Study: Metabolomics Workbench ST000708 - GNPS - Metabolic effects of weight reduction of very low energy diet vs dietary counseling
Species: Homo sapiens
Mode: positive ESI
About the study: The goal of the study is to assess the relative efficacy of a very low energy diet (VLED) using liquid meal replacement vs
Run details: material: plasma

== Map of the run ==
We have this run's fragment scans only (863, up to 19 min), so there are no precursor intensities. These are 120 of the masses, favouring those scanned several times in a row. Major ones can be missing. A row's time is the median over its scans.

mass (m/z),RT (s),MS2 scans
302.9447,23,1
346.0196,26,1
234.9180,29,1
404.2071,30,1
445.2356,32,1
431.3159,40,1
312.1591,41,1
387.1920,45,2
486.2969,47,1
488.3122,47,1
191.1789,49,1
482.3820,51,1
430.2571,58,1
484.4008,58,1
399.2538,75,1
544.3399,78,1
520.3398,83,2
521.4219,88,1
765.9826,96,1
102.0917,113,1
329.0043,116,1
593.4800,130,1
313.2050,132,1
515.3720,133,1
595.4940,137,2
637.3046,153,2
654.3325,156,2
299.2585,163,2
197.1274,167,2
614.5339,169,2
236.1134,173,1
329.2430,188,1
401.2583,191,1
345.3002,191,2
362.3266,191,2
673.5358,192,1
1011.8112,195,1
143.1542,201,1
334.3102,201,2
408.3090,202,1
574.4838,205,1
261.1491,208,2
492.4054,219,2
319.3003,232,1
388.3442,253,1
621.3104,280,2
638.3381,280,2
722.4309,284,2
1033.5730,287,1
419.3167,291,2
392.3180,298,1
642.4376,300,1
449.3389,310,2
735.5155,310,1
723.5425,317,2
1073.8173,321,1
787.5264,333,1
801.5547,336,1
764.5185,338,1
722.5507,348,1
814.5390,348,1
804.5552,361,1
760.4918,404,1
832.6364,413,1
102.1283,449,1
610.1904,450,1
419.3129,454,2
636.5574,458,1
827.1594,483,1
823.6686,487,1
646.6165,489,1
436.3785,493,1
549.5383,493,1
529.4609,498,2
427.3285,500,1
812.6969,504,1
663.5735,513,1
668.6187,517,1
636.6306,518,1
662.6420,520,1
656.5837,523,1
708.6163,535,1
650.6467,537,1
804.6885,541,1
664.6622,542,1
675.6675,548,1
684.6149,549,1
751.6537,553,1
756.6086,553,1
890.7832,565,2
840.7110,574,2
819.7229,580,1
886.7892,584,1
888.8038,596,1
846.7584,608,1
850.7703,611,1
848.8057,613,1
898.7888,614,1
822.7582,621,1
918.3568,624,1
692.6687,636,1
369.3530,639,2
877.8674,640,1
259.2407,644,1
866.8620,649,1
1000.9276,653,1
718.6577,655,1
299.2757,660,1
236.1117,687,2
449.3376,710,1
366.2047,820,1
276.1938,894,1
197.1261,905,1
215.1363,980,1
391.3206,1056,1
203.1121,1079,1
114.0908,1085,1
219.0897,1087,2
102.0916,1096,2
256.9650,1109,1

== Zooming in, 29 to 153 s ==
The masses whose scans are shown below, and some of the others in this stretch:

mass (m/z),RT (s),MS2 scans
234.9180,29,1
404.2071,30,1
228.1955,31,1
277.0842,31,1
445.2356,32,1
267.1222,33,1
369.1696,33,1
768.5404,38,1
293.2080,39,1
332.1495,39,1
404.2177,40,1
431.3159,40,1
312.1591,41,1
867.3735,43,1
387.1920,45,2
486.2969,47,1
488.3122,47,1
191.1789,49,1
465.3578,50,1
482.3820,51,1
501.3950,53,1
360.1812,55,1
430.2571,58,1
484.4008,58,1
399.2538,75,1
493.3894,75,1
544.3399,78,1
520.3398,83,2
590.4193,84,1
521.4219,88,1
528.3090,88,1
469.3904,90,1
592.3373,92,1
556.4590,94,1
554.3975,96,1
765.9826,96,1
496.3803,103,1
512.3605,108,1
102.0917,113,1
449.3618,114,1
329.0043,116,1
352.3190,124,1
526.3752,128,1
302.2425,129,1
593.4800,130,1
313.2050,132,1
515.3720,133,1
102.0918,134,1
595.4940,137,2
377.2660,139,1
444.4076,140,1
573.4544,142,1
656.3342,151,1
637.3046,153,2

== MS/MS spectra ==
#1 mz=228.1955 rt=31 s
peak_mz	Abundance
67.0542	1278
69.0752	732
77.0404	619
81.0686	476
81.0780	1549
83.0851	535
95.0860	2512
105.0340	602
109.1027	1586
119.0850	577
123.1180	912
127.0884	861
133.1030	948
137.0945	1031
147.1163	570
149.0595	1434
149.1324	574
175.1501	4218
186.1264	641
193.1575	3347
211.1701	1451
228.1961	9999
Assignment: Ion formula C13H26NO2+; adduct and structure open.

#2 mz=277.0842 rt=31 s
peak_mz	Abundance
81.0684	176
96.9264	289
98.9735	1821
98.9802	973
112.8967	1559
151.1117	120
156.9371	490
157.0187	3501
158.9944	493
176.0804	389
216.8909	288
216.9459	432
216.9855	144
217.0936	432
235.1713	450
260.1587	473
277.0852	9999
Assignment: Ion formula probably C13H18KO4+. Another ion of the same compound would help confirm this.

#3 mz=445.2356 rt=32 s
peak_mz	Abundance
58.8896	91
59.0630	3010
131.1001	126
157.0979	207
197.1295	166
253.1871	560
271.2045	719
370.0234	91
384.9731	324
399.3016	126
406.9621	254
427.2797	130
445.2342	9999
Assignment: Ion formula probably C24H33N2O6+. Another ion of the same compound would help confirm this.

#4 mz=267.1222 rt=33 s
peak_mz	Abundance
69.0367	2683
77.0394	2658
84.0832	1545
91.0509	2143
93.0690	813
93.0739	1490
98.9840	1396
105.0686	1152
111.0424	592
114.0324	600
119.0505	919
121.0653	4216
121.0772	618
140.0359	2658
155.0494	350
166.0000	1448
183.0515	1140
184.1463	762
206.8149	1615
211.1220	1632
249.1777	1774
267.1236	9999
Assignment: Ion formula probably C14H19O5+. This scan alone may not settle the call.

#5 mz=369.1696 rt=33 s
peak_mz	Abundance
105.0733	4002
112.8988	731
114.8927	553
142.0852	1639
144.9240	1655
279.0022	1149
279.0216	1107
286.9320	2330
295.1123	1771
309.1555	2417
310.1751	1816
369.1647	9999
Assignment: Ion formula C22H25O5+; adduct and structure open. This scan alone may not settle the call.

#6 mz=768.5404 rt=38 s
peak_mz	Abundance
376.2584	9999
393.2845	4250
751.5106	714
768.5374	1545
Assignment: Likely formula C21H33N3O3 ([2M+NH4]+, ion C42H70N7O6+). Another ion of the same compound would help confirm this. (p = 0.70).
Peaks:
- 768.5374 C42H70N7O6+ precursor
- 751.5106 C42H67N6O6+ (loss of NH3)

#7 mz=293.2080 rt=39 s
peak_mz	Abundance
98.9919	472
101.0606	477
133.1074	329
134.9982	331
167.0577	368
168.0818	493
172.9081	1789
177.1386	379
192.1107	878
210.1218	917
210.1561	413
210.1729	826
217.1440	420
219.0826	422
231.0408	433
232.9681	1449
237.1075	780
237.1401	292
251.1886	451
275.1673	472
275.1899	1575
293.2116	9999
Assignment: Ion formula probably C16H30NaO3+. Another ion of the same compound would help confirm this.

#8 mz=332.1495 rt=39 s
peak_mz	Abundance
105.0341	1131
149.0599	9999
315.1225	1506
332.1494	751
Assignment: [M+NH4]+ of C18H18O5, probably Diethylene glycol dibenzoate, O=C(OCCOCCOC(=O)c1ccccc1)c1ccccc1. (p = 0.87).
Ranked candidates for C18H18O5 [M+NH4]+:
- 0.87 Diethylene glycol dibenzoate, O=C(OCCOCCOC(=O)c1ccccc1)c1ccccc1
- 0.13 none of these
Peaks:
- 332.1494 C18H22NO5+ precursor
- 315.1225 C18H19O5+ (loss of NH3)
- 149.0599 C9H9O2+ (piece *CCOC(=O)c1ccccc1)
- 105.0341 C7H5O+ benzoyl

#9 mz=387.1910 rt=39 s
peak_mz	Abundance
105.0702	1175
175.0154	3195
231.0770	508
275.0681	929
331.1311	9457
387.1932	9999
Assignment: Ion formula probably C21H27N2O5+. This scan alone may not settle the call. (p = 0.72).
Peaks:
- 387.1932 C21H27N2O5+ precursor
- 331.1311 C17H19N2O5+ (loss of C4H8)
- 275.0681 C13H11N2O5+ (loss of C8H16)
- 231.0770 C12H11N2O3+ (loss of C9H16O2)
- 105.0702 C8H9+

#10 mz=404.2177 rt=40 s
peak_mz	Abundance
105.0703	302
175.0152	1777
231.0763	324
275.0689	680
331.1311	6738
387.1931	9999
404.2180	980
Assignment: Formula candidates: C21H30N3O5+, score 0.52. If C21H30N3O5+: assigned ions: 387.1931 C21H27N2O5+, 331.1311 C17H19N2O5+.

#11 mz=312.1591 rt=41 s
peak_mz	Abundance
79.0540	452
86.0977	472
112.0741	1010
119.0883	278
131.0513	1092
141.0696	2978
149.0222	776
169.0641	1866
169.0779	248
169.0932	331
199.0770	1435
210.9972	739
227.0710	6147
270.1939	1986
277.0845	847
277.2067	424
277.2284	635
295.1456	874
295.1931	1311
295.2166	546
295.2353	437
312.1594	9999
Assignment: Ion formula probably C19H22NO3+.

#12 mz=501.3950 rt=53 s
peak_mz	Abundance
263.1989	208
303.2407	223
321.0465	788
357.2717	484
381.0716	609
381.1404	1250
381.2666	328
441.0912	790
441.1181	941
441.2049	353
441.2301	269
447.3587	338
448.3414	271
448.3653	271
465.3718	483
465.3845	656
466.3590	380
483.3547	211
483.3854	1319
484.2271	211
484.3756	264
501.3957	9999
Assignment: Ion formula probably C32H53O4+.

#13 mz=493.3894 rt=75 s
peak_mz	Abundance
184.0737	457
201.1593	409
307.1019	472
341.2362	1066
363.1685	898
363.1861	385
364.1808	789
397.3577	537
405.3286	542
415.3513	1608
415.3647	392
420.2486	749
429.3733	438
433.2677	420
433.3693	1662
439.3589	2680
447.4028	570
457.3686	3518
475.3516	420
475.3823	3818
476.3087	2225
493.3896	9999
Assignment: Ion formula C30H53O5+; adduct and structure open. (p = 0.97).
Peaks:
- 493.3896 C30H53O5+ precursor
- 475.3823 C30H51O4+ (loss of H2O)
- 457.3686 C30H49O3+ (loss of 2 H2O)
- 439.3589 C30H47O2+ (loss of 3 H2O)
- 433.3693 C28H49O3+ (loss of C2H4O2)
- 429.3733 C29H49O2+ (loss of CH2O2 + H2O)

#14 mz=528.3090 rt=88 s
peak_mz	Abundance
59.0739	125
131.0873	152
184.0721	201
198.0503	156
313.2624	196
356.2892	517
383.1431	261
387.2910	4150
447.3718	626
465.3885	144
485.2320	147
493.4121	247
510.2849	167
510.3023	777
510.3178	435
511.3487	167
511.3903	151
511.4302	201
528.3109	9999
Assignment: [M+H]+ of LPE 22:5, C27H46NO7P (rule-based lipid annotation).
Peaks:
- 528.3109 C27H47NO7P+ precursor
- 510.3023 C27H45NO6P+ (loss of H2O)
- 387.2910 C25H39O3+ (loss of C2H8NO4P)

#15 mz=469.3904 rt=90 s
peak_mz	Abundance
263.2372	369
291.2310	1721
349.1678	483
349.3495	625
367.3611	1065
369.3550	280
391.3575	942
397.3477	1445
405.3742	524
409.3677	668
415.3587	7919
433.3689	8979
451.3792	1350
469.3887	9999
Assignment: Likely formula C28H52O5 ([M+H]+, ion C28H53O5+). (p = 0.86).
Peaks:
- 469.3887 C28H53O5+ precursor
- 451.3792 C28H51O4+ (loss of H2O)
- 433.3689 C28H49O3+ (loss of 2 H2O)
- 415.3587 C28H47O2+ (loss of 3 H2O)
- 409.3677 C26H49O3+ (loss of C2H4O2)
- 405.3742 C27H49O2+ (loss of CH2O2 + H2O)
- 397.3477 C28H45O+
- 391.3575 C26H47O2+ (loss of C2H6O3)
- 349.3495 C24H45O+ (loss of C4H8O4)
- 263.2372 C18H31O+

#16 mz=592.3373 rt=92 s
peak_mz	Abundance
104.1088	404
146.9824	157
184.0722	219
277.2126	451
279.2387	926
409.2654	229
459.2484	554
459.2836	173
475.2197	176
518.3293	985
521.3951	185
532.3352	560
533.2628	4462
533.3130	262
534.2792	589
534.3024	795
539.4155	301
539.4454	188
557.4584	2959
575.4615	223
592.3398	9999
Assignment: Tentatively the lipid LPC 22:5 (C30H52NO7P, [M+Na]+).

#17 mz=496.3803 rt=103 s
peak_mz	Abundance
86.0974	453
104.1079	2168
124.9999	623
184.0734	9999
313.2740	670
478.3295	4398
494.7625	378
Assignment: Likely formula C25H54NO6P ([M+H]+, ion C25H55NO6P+). (p = 0.98). Class: Glycerophospholipids.
Peaks:
- 313.2740 C19H37O3+
- 184.0734 C5H15NO4P+
- 124.9999 C2H6O4P+
- 104.1079 C5H14NO+
- 86.0974 C5H12N+

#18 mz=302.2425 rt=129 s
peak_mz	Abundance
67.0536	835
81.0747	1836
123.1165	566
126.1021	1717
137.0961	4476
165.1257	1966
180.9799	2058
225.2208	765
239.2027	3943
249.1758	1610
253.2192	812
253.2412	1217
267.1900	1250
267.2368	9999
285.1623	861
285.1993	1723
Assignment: By mass alone: 126.1021 C6H12N3+, 123.1165 C9H15+, 67.0536 C5H7+.

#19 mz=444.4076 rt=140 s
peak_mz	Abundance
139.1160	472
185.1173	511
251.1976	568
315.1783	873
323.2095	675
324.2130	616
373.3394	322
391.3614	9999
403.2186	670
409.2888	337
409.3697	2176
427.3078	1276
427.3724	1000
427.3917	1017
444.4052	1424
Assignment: Ion formula probably C26H54NO4+. This scan alone may not settle the call. Much of the strong signal is not assigned to this ion.

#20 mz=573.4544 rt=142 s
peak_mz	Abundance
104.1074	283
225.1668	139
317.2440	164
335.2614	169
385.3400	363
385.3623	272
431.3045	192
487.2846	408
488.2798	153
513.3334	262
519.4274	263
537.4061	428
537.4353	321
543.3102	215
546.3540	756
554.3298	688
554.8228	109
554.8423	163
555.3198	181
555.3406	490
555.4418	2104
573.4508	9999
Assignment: Ion formula probably C36H61O5+.

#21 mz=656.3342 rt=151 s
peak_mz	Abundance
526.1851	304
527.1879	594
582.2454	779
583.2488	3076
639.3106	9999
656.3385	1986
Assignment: Formula candidates: C38H46N3O7+, score 0.53. If C38H46N3O7+: fragments: 639.3106 C38H43N2O7+, 583.2488 C34H35N2O7+.

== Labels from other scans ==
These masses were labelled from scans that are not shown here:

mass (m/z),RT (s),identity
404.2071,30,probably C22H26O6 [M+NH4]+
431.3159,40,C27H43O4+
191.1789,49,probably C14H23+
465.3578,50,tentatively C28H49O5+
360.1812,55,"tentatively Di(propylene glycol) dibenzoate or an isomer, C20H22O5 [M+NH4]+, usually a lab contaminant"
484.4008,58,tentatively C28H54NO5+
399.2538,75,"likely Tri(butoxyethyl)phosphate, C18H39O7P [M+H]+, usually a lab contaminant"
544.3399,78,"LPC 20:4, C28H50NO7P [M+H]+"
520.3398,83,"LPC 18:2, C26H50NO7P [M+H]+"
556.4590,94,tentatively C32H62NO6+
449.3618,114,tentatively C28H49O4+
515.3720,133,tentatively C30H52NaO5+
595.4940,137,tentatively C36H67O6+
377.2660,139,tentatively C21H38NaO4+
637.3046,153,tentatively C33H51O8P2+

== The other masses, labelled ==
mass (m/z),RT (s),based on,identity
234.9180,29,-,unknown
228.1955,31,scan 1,probably C13H26NO2+
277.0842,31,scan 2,tentatively C13H18KO4+
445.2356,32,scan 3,tentatively C24H33N2O6+
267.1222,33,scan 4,tentatively C14H19O5+
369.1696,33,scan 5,probably C22H25O5+
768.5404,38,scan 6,probably C21H33N3O3 [2M+NH4]+
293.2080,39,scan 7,tentatively C16H30NaO3+
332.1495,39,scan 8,"likely Diethylene glycol dibenzoate, C18H18O5 [M+NH4]+, usually a lab contaminant"
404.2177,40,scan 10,unknown
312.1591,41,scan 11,tentatively C19H22NO3+
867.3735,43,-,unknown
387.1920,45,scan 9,tentatively C21H27N2O5+
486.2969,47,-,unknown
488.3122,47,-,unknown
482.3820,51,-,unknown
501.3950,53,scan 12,tentatively C32H53O4+
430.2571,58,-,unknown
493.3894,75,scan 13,C30H53O5+
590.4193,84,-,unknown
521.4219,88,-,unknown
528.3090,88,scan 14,"LPE 22:5, C27H46NO7P [M+H]+"
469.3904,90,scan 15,probably C28H52O5 [M+H]+
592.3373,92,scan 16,"tentatively LPC 22:5, C30H52NO7P [M+Na]+"
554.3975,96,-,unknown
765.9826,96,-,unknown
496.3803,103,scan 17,probably C25H54NO6P [M+H]+
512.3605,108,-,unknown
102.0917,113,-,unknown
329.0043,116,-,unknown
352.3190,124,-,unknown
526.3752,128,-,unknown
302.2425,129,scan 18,unknown
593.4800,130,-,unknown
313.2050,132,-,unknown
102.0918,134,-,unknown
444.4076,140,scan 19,tentatively C26H54NO4+ (the spectrum may be mixed)
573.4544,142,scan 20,tentatively C36H61O5+
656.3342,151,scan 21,unknown